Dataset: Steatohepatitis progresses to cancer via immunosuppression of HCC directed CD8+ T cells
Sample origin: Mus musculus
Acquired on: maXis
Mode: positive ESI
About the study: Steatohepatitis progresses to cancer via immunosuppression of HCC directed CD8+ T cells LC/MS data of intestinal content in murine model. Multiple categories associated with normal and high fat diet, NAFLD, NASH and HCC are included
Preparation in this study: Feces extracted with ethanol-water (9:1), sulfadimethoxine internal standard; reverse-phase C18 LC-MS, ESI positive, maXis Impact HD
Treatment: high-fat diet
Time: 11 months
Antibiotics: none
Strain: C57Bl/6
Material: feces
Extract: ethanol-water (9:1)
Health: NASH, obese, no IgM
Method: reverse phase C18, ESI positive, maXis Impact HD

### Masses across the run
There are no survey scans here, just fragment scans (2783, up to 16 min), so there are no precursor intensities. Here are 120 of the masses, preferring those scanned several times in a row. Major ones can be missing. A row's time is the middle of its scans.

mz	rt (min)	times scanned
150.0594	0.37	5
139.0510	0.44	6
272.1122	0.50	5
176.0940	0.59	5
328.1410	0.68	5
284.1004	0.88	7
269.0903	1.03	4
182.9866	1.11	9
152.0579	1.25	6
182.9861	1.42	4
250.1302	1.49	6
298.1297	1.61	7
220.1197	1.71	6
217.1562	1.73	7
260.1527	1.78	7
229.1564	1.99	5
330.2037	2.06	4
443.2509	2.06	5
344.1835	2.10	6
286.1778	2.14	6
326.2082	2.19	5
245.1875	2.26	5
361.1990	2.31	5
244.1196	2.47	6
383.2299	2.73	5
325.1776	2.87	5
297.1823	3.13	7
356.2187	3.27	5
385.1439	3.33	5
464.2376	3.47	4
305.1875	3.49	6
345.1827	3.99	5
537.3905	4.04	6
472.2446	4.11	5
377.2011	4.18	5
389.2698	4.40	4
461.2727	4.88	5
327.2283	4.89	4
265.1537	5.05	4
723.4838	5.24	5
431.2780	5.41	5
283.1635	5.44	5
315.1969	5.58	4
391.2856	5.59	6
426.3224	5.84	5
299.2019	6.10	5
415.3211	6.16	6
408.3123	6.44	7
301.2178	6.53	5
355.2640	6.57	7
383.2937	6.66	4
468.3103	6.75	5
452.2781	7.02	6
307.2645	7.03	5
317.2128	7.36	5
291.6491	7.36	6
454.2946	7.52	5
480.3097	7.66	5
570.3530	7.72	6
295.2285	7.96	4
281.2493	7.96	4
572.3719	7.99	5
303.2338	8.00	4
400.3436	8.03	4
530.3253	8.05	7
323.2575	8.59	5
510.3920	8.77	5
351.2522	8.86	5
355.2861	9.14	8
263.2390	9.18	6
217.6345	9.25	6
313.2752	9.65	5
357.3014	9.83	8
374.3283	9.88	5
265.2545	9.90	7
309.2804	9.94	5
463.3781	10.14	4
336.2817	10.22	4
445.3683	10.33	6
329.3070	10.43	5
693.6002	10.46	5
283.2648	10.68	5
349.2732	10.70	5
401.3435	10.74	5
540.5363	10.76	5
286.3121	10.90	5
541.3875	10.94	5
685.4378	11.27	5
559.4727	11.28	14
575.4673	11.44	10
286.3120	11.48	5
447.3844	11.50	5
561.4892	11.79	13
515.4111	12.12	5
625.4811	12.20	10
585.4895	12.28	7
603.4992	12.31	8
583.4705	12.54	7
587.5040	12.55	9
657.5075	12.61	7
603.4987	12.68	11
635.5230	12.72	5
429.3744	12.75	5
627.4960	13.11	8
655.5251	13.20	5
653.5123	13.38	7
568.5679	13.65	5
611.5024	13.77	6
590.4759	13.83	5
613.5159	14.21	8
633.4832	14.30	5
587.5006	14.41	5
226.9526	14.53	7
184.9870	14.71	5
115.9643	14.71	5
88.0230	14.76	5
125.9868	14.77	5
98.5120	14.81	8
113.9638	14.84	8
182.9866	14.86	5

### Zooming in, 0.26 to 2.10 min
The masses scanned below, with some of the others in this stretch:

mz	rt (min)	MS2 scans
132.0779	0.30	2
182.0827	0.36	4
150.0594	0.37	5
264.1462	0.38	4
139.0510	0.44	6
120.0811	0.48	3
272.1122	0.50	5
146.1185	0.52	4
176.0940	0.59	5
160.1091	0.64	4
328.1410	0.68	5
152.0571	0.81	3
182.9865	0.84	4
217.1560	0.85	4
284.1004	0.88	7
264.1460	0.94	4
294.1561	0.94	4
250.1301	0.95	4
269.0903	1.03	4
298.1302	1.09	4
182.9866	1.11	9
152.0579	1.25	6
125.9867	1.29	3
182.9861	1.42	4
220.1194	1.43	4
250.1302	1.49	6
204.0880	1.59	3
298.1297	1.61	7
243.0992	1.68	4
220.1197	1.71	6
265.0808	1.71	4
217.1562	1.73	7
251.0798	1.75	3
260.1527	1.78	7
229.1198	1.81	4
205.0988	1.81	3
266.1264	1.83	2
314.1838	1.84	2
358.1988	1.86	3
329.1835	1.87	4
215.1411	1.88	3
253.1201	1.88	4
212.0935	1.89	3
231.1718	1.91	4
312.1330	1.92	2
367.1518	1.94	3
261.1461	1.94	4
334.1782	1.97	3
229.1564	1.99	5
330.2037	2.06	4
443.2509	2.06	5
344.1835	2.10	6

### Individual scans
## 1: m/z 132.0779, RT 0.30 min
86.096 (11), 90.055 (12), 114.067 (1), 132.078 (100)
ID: Creatine, CN(CC(=O)O)C(=N)N; C4H9N3O2, [M+H]+. No standard was run. Estimated probability 0.92. Likely class: Carboxylic acids and derivatives.
Ranked candidates for C4H9N3O2 [M+H]+: Creatine, CN(CC(=O)O)C(=N)N 0.92; other 0.08
Peak formulas, by exact mass: 90.055 C3H8NO2+ loss of CH2N2; 114.067 C4H8N3O+ loss of H2O; 132.078 C4H10N3O2+ (precursor)

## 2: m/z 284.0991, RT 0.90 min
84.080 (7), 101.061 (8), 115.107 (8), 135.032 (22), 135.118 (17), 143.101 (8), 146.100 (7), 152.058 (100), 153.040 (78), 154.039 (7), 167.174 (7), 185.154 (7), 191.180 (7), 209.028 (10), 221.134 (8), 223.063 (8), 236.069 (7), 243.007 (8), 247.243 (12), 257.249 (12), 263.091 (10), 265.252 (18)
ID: C10H14N5O5+; most likely C10H13N5O5 as [M+H]+. No structure assigned. Estimated probability 0.94. Likely class: Purine nucleosides.
Ranked candidates for C10H13N5O5 [M+H]+: Guanosine, Nc1nc2c(ncn2C2OC(CO)C(O)C2O)c(=O)[nH]1 0.26; 7-beta-Ribofuranosylguanine, Nc1nc2ncn(C3OC(CO)C(O)C3O)c2c(=O)[nH]1 0.03; Crotonoside, Nc1nc(O)nc2c1ncn2C1OC(CO)C(O)C1O 0.03; other 0.68
Peak formulas, by exact mass: 84.080 C5H10N+; 101.061 C5H9O2+ loss of C5H5N5O3; 135.032 C5H3N4O+ loss of C5H11NO4; 152.058 C5H6N5O+ loss of C5H8O4; 153.040 C5H5N4O2+ loss of C5H9NO3

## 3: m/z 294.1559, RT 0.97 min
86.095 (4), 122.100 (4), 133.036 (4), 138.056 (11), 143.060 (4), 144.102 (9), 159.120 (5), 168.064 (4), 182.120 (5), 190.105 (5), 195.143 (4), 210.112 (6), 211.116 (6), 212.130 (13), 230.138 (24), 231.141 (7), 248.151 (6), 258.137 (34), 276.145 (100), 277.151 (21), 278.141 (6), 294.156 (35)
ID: C12H24NO7+; most likely C12H23NO7 as [M+H]+. No structure assigned. Estimated probability 0.99.
Ranked candidates for C12H23NO7 [M+H]+: CC(C)CC(NC(C=O)C(O)C(O)C(O)CO)C(=O)O 0.19; CCC(C)C(NC(C=O)C(O)C(O)C(O)CO)C(=O)O (in silico) 0.13; CC(C)CC(NCC(=O)C(O)C(O)C(O)CO)C(=O)O 0.05; CC(C)CC(N)C(=O)OC(C=O)C(O)C(O)C(O)CO 0.04; CCC(C)C(N)C(=O)OC(C=O)C(O)C(O)C(O)CO 0.03; other 0.56
Peak formulas, by exact mass: 138.056 C7H8NO2+; 144.102 C7H14NO2+ loss of C5H10O5; 182.120 C10H16NO2+; 210.112 C11H16NO3+; 211.116 C8H19O6+ loss of C4H5NO; 212.130 C11H18NO3+; 230.138 C11H20NO4+ loss of CH2O2 + H2O; 248.151 C11H22NO5+ loss of CH2O2; 258.137 C12H20NO5+ loss of 2 H2O; 276.145 C12H22NO6+ loss of H2O; 294.156 C12H24NO7+ (precursor)

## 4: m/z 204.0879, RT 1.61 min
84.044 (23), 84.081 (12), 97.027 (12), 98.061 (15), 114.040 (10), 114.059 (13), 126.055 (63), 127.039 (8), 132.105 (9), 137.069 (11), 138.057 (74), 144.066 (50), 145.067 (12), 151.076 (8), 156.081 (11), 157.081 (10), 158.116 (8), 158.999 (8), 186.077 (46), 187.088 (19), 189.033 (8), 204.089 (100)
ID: The ion is C8H14NO5+. Estimated probability 1.00.
Peak formulas, by exact mass: 84.044 C4H6NO+ loss of C4H8O4; 84.081 C5H10N+ loss of C3H4O5; 97.027 C5H5O2+ loss of C3H9NO3; 98.061 C5H8NO+ loss of C3H6O4; 126.055 C6H8NO2+ loss of C2H6O3; 127.039 C6H7O3+ loss of C2H7NO2; 138.057 C7H8NO2+; 144.066 C6H10NO3+ loss of C2H4O2; 186.077 C8H12NO4+ loss of H2O; 204.089 C8H14NO5+ (precursor)

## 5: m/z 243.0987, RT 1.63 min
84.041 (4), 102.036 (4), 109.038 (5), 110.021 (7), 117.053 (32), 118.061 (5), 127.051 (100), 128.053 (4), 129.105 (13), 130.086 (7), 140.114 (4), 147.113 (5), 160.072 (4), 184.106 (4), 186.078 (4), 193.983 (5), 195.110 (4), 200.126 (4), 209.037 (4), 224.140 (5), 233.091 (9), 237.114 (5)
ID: C10H15N2O5+; most likely C10H14N2O5 as [M+H]+. No structure assigned. Estimated probability 0.90.
Ranked candidates for C10H14N2O5 [M+H]+: Thymidine, Cc1cn(C2CC(O)C(CO)O2)c(=O)[nH]c1=O 0.10; Cc1cn(C2COC(CO)CO2)c(=O)[nH]c1=O 0.06; Cc1cn(C2CC(O)C(O)CO2)c(=O)[nH]c1=O 0.04; other 0.80
Peak formulas, by exact mass: 127.051 C5H7N2O2+ loss of C5H8O3; 130.086 C6H12NO2+ loss of C4H3NO3; 186.078 C8H12NO4+ loss of C2H3NO

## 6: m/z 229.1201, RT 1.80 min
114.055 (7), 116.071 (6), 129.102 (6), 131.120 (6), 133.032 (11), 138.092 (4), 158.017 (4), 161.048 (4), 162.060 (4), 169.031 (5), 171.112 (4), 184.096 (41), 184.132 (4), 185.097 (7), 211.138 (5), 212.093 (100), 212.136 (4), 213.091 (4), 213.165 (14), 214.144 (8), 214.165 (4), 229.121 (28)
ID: C10H17N2O4+; most likely C10H16N2O4 as [M+H]+. No structure assigned. Estimated probability 0.91. Likely class: Carboxylic acids and derivatives. This scan alone may not settle the call.
Ranked candidates for C10H16N2O4 [M+H]+: NC(=O)CCCC(=O)N1CCCC1C(=O)O (in silico) 0.20; CC(CC(N)=O)C(=O)N1CCCC1C(=O)O 0.04; other 0.76
Peak formulas, by exact mass: 114.055 C5H8NO2+ loss of C5H9NO2; 116.071 C5H10NO2+ loss of C5H7NO2; 129.102 C6H13N2O+ loss of C4H4O3; 138.092 C8H12NO+ loss of C2H5NO3; 184.096 C9H14NO3+ loss of CH3NO; 212.093 C10H14NO4+ loss of NH3; 229.121 C10H17N2O4+ (precursor)

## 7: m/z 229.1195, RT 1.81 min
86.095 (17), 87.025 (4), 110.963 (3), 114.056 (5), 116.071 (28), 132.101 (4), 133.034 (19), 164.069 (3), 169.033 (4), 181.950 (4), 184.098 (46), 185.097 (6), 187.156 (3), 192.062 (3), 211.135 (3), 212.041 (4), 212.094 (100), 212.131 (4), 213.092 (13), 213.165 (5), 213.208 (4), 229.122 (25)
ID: C10H17N2O4+; most likely C10H16N2O4 as [M+H]+. No structure assigned. Estimated probability 0.91. Likely class: Carboxylic acids and derivatives. This scan alone may not settle the call.
Ranked candidates for C10H16N2O4 [M+H]+: NC(=O)CCCC(=O)N1CCCC1C(=O)O (in silico) 0.18; other 0.82
Peak formulas, by exact mass: 114.056 C5H8NO2+ loss of C5H9NO2; 116.071 C5H10NO2+ loss of C5H7NO2; 184.098 C9H14NO3+ loss of CH3NO; 212.094 C10H14NO4+ loss of NH3

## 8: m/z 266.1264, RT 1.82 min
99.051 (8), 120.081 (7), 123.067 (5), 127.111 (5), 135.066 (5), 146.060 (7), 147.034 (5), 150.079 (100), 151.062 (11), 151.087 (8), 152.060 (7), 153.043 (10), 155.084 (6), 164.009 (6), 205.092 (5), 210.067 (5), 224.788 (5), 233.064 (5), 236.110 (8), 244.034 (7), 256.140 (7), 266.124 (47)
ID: C11H16N5O3+; most likely C11H15N5O3 as [M+H]+. No structure assigned. This scan alone may not settle the call. Estimated probability 0.77.
Ranked candidates for C11H15N5O3 [M+H]+: N6-Methyl-deoxyadenosine, CNc1ncnc2c1ncn2C1CC(O)C(CO)O1 0.22; 2-(hydroxymethyl)-5-(6-imino-1-methylpurin-9-yl)oxolan-3-ol, Cn1cnc2c(ncn2C2CC(O)C(CO)O2)c1=N 0.07; 2-(hydroxymethyl)-5-(6-imino-3-methylpurin-9-yl)oxolan-3-ol, Cn1cnc(=N)c2ncn(C3CC(O)C(CO)O3)c21 0.06; other 0.65
Peak formulas, by exact mass: 120.081 C8H10N+ loss of C3H6N4O3; 123.067 C5H7N4+ loss of C6H9NO3; 127.111 C8H15O+ loss of C3HN5O2; 135.066 C6H7N4+ loss of C5H9NO3; 146.060 C9H8NO+ loss of C2H8N4O2; 150.079 C6H8N5+ loss of C5H8O3; 151.062 C6H7N4O+ loss of C5H9NO2; 151.087 C8H11N2O+ loss of C3H5N3O2; 266.124 C11H16N5O3+ (precursor)

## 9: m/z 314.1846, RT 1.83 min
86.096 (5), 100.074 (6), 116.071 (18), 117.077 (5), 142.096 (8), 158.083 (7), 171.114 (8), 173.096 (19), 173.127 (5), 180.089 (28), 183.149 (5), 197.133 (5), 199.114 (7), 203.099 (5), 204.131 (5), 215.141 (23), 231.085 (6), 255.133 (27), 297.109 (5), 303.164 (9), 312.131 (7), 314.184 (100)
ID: Fragments with one fitting formula: 116.071 C5H10NO2+, 86.096 C5H12N+. No confident formula. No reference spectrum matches.

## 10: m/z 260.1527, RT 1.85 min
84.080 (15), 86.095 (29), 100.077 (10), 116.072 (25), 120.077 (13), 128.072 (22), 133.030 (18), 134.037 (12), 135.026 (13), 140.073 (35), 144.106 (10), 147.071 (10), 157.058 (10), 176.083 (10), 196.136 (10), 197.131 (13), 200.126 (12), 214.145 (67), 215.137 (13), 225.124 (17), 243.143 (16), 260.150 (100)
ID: Precursor loses CH2O2 + H2O to 196.136. Fragments with one fitting formula: 116.072 C5H10NO2+, 84.080 C5H10N+. No confident formula. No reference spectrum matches.

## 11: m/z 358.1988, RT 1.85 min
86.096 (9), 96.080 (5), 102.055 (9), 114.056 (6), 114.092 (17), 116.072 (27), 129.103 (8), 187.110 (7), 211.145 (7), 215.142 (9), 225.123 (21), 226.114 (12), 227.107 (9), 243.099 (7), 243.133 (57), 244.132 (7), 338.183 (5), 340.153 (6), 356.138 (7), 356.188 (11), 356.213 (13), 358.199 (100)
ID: Best ion formula, uncertain: C16H28N3O6+. This scan alone may not settle the call. Estimated probability 0.80.
Peak formulas, by exact mass: 86.096 C5H12N+; 96.080 C6H10N+; 102.055 C4H8NO2+; 114.056 C5H8NO2+; 114.092 C6H12NO+; 116.072 C5H10NO2+; 129.103 C6H13N2O+; 187.110 C8H15N2O3+ loss of C8H13NO3; 211.145 C11H19N2O2+ loss of C5H9NO4; 225.123 C11H17N2O3+ loss of C5H11NO3; 227.107 C15H15O2+; 243.099 C10H15N2O5+ loss of C6H13NO; 243.133 C11H19N2O4+ loss of C5H9NO2; 358.199 C16H28N3O6+ (precursor)

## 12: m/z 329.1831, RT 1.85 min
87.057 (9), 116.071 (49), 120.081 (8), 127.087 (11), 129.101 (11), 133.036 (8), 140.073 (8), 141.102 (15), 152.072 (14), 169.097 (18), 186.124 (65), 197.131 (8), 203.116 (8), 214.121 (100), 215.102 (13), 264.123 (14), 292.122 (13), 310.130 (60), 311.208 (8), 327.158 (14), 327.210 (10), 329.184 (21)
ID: C14H25N4O5+; most likely C14H24N4O5 as [M+H]+. No structure assigned. Estimated probability 0.94.
Ranked candidates for C14H24N4O5 [M+H]+: Asn-Val-Pro, CC(C)C(NC(=O)C(N)CC(N)=O)C(=O)N1CCCC1C(=O)O 0.43; other 0.57
Peak formulas, by exact mass: 116.071 C5H10NO2+; 120.081 C8H10N+; 127.087 C6H11N2O+; 129.101 C6H13N2O+; 140.073 C7H10NO2+ loss of C7H15N3O3; 141.102 C7H13N2O+ loss of C7H12N2O4; 152.072 C8H10NO2+ loss of C6H15N3O3; 169.097 C8H13N2O2+ loss of C6H12N2O3; 186.124 C8H16N3O2+ loss of C6H9NO3; 215.102 C9H15N2O4+ loss of C5H10N2O; 329.184 C14H25N4O5+ (precursor)

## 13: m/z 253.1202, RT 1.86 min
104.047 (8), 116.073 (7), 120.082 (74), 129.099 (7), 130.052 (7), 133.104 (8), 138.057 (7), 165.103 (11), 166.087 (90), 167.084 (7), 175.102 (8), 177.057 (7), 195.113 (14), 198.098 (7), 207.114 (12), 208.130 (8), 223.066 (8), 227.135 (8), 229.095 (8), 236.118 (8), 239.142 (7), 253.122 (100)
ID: Precursor loses CH2O2 to 207.114. Formula candidates: C12H17N2O4+ 0.63. The first would be C12H16N2O4 as [M+H]+. Under C12H17N2O4+: fragments: 207.114 C11H15N2O2+, 195.113 C10H15N2O2+, 177.057 C10H9O3+, 166.087 C9H12NO2+, 165.103 C9H13N2O+, 120.082 C8H10N+. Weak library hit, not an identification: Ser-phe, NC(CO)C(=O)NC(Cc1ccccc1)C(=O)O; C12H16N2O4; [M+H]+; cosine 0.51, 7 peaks.

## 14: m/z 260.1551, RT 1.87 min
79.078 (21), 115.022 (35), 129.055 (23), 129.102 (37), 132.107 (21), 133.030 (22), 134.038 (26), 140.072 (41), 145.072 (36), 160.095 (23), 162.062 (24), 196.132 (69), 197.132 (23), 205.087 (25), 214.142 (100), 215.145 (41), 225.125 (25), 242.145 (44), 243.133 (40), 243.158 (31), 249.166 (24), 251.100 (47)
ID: Precursor loses H2O to 242.145. No confident formula. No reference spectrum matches.

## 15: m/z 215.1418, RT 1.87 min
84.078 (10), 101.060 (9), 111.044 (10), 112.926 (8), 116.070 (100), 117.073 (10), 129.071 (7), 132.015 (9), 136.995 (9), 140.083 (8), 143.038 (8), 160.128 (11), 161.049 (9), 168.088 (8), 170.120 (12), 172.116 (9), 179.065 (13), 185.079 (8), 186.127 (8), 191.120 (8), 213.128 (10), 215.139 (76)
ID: Best ion formula, uncertain: C10H19N2O3+. This scan alone may not settle the call. Estimated probability 0.76.
Peak formulas, by exact mass: 101.060 C5H9O2+ loss of C5H10N2O; 111.044 C6H7O2+ loss of C4H12N2O; 116.070 C5H10NO2+ loss of C5H9NO; 215.139 C10H19N2O3+ (precursor)

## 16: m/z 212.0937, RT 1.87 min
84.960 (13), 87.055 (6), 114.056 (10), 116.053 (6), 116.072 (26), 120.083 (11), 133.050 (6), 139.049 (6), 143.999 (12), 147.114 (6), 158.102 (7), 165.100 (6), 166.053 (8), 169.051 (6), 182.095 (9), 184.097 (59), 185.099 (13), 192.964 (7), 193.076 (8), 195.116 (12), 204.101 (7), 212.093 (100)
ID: Best ion formula, uncertain: C10H14NO4+. Another ion of the same compound would help confirm this.

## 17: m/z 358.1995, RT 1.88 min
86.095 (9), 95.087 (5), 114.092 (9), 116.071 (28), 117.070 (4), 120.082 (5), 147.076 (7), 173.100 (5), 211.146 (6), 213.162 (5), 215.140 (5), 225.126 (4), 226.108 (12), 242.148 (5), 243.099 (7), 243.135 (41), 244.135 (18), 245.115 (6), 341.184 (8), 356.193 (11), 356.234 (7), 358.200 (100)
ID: Best ion formula, uncertain: C16H28N3O6+. This scan alone may not settle the call. Estimated probability 0.78.
Peak formulas, by exact mass: 95.087 C7H11+; 114.092 C6H12NO+; 116.071 C5H10NO2+; 117.070 C9H9+; 120.082 C8H10N+; 147.076 C5H11N2O3+; 211.146 C11H19N2O2+ loss of C5H9NO4; 213.162 C11H21N2O2+ loss of C5H7NO4; 215.140 C10H19N2O3+ loss of C6H9NO3; 225.126 C11H17N2O3+ loss of C5H11NO3; 226.108 C11H16NO4+ loss of C5H12N2O2; 243.099 C10H15N2O5+ loss of C6H13NO; 243.135 C11H19N2O4+ loss of C5H9NO2; 244.135 C15H18NO2+; 245.115 C10H17N2O5+ loss of C6H11NO; 358.200 C16H28N3O6+ (precursor)

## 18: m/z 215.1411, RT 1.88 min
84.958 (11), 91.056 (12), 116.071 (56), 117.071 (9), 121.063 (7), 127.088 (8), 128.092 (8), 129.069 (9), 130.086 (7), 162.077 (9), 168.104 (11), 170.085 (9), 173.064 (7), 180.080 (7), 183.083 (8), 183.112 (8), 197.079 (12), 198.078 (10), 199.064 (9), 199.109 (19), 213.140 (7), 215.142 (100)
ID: Best ion formula, uncertain: C10H19N2O3+. This scan alone may not settle the call.

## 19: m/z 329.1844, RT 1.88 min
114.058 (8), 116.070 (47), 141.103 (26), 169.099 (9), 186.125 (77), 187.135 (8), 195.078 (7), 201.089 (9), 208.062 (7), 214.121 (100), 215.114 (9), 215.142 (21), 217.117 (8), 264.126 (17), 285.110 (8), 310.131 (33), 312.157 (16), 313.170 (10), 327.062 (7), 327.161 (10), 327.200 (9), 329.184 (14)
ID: C14H25N4O5+; most likely C14H24N4O5 as [M+H]+. No structure assigned. This scan alone may not settle the call. Estimated probability 0.70.
Ranked candidates for C14H24N4O5 [M+H]+: Asn-Val-Pro, CC(C)C(NC(=O)C(N)CC(N)=O)C(=O)N1CCCC1C(=O)O 0.12; other 0.88
Peak formulas, by exact mass: 116.070 C5H10NO2+; 141.103 C7H13N2O+ loss of C7H12N2O4; 186.125 C8H16N3O2+ loss of C6H9NO3; 187.135 C10H19O3+ loss of C4H6N4O2; 195.078 C9H11N2O3+ loss of C5H14N2O2; 201.089 C8H13N2O4+ loss of C6H12N2O; 215.114 C8H15N4O3+ loss of C6H10O2; 312.157 C14H22N3O5+ loss of NH3; 329.184 C14H25N4O5+ (precursor)

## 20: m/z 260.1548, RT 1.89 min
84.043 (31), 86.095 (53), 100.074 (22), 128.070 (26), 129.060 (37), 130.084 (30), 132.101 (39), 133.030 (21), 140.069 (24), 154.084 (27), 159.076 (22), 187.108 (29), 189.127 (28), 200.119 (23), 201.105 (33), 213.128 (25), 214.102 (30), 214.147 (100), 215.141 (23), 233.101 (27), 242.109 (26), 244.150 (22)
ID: Fragments with one fitting formula: 86.095 C5H12N+. No confident formula. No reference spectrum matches.

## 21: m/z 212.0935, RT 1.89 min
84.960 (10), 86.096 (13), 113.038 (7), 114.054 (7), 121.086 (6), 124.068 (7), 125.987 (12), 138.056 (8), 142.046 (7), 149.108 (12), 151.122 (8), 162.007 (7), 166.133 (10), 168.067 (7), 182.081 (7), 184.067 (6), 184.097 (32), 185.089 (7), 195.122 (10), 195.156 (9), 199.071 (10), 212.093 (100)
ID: Fragments with one fitting formula: 121.086 C5H13O3+, 86.096 C5H12N+. No confident formula. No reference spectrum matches.

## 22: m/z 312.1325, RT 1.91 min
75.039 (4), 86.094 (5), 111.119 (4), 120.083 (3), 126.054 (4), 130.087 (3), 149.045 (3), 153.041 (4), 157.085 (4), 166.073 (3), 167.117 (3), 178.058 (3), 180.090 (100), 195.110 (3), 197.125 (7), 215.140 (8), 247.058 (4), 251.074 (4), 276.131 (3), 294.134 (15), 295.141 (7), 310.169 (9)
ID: Best ion formula, uncertain: C12H18N5O5+. Estimated probability 0.68.
Ranked candidates for C12H17N5O5 [M+H]+: N2,N2-Dimethylguanosine, CN(C)c1nc2c(ncn2C2OC(CO)C(O)C2O)c(=O)[nH]1 0.26; other 0.74
Peak formulas, by exact mass: 180.090 C7H10N5O+ loss of C5H8O4

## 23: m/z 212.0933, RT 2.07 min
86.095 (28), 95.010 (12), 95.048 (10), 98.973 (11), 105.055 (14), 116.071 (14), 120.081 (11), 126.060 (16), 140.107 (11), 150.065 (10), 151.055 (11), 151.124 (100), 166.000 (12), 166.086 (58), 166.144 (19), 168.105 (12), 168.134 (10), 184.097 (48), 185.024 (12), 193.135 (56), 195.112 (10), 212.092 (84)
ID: Fragments with one fitting formula: 120.081 C8H10N+, 116.071 C5H10NO2+, 105.055 C4H9O3+. No confident formula. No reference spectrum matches.

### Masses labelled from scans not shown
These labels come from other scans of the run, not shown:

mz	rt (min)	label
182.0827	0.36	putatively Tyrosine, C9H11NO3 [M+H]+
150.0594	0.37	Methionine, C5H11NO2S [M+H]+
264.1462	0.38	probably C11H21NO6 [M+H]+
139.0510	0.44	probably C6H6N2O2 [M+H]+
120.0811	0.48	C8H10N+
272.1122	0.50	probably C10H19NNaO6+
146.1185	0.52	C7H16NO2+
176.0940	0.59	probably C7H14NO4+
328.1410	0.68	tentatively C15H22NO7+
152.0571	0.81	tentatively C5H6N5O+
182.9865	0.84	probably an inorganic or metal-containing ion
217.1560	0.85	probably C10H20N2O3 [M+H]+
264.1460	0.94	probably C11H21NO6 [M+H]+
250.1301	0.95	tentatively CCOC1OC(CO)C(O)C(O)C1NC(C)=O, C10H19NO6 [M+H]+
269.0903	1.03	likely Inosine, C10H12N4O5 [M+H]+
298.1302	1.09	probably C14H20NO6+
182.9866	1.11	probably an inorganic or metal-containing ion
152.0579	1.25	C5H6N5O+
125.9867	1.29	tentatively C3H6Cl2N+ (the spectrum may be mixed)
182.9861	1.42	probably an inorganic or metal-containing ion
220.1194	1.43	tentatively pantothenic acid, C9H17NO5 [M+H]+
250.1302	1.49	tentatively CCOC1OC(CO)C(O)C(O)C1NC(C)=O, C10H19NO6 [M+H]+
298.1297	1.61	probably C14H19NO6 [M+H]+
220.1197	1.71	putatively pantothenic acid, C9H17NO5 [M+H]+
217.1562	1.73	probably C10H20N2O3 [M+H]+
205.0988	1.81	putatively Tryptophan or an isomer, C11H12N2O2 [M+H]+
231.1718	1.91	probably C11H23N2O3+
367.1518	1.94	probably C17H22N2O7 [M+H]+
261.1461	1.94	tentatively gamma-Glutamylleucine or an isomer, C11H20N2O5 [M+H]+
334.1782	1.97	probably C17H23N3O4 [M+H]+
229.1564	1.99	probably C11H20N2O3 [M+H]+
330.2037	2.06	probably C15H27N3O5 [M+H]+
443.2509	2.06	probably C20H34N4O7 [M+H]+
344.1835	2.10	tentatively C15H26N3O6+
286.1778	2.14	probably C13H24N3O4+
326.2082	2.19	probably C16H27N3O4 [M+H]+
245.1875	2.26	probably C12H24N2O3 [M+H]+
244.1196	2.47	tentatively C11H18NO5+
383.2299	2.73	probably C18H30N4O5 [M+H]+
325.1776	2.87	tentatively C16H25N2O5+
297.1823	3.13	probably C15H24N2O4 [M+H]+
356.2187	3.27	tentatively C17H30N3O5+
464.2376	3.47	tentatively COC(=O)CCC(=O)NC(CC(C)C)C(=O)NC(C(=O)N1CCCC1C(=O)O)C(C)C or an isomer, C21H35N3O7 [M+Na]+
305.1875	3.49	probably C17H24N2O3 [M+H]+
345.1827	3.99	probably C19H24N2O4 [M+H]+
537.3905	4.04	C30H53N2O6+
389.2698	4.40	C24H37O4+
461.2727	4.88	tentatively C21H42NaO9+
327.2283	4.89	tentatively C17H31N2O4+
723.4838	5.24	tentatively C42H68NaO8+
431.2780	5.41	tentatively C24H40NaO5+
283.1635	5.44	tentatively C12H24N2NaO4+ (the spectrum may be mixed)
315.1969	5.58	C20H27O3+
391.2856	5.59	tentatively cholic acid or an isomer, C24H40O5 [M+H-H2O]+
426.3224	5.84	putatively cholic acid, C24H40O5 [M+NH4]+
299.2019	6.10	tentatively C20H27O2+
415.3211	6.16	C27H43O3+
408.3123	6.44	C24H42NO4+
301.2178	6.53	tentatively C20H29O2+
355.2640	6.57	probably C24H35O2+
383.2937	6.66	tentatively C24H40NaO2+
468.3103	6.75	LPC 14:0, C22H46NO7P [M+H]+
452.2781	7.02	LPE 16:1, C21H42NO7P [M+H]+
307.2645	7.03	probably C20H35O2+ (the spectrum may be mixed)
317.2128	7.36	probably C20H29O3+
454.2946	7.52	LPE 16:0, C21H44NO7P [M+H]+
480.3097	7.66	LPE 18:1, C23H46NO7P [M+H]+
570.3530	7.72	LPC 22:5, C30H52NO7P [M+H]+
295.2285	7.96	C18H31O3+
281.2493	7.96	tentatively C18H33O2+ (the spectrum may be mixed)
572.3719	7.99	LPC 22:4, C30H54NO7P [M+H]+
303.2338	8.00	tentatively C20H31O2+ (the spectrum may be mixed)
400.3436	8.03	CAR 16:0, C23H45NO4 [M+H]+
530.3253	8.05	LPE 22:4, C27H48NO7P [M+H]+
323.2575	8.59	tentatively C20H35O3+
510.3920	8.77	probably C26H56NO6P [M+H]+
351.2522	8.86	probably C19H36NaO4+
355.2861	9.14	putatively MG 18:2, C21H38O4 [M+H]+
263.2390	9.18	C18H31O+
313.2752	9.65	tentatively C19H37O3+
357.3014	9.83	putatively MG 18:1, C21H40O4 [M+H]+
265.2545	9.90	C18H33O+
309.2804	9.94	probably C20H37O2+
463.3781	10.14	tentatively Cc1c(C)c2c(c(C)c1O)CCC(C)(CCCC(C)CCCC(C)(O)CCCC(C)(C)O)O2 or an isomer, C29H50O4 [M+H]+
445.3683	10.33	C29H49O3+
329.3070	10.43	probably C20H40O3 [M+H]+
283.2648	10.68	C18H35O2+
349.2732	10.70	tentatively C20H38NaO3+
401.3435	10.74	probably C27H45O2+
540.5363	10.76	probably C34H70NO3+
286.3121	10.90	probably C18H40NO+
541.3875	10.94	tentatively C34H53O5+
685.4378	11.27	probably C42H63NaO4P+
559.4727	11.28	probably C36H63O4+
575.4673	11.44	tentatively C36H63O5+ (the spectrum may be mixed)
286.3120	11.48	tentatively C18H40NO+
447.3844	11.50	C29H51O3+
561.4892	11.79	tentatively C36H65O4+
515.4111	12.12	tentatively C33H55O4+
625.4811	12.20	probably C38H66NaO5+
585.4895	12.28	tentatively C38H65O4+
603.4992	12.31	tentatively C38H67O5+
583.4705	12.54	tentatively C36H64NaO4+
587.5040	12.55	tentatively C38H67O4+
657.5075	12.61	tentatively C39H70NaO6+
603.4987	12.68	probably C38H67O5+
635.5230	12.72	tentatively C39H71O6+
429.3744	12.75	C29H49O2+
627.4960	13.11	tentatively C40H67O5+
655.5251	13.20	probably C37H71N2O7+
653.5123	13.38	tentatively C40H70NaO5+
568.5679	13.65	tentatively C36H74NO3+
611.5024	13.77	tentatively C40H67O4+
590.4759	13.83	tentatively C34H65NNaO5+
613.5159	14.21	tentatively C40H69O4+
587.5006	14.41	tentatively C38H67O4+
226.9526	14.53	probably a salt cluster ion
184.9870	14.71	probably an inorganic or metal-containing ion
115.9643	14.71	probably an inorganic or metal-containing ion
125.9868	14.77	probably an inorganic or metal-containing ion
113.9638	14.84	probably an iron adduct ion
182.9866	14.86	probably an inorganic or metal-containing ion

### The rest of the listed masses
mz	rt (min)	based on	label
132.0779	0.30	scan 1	Creatine, C4H9N3O2 [M+H]+
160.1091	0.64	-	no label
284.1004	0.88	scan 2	probably C10H13N5O5 [M+H]+
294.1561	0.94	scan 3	probably C12H23NO7 [M+H]+
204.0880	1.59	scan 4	C8H14NO5+
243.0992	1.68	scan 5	probably C10H14N2O5 [M+H]+
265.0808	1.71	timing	probably [M+Na]+ of the molecule that gives 243.0992 (C10H14N2O5)
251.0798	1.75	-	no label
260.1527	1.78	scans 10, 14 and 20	no label
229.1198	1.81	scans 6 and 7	probably C10H16N2O4 [M+H]+
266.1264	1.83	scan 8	probably C11H15N5O3 [M+H]+
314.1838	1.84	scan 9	no label
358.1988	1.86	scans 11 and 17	tentatively C16H28N3O6+
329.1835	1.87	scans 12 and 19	probably C14H24N4O5 [M+H]+
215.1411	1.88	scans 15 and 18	tentatively C10H19N2O3+
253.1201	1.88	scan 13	no label
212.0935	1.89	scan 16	tentatively C10H14NO4+
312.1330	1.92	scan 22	tentatively C12H18N5O5+
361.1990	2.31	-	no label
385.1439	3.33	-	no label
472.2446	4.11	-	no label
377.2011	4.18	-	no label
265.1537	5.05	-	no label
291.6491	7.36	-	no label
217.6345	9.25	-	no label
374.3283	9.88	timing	probably [M+NH4]+ of the molecule that gives 357.3014 (putatively MG 18:1)
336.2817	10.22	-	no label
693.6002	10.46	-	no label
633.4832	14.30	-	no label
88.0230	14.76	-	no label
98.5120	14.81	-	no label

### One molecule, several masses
- At 1.68 min, 2 masses probably come from one molecule, C10H14N2O5: 243.0992 [M+H]+ and 265.0808 [M+Na]+.
- At 9.83 min, 2 masses probably come from one molecule, putatively MG 18:1 (C21H40O4): 357.3014 [M+H]+ and 374.3283 [M+NH4]+.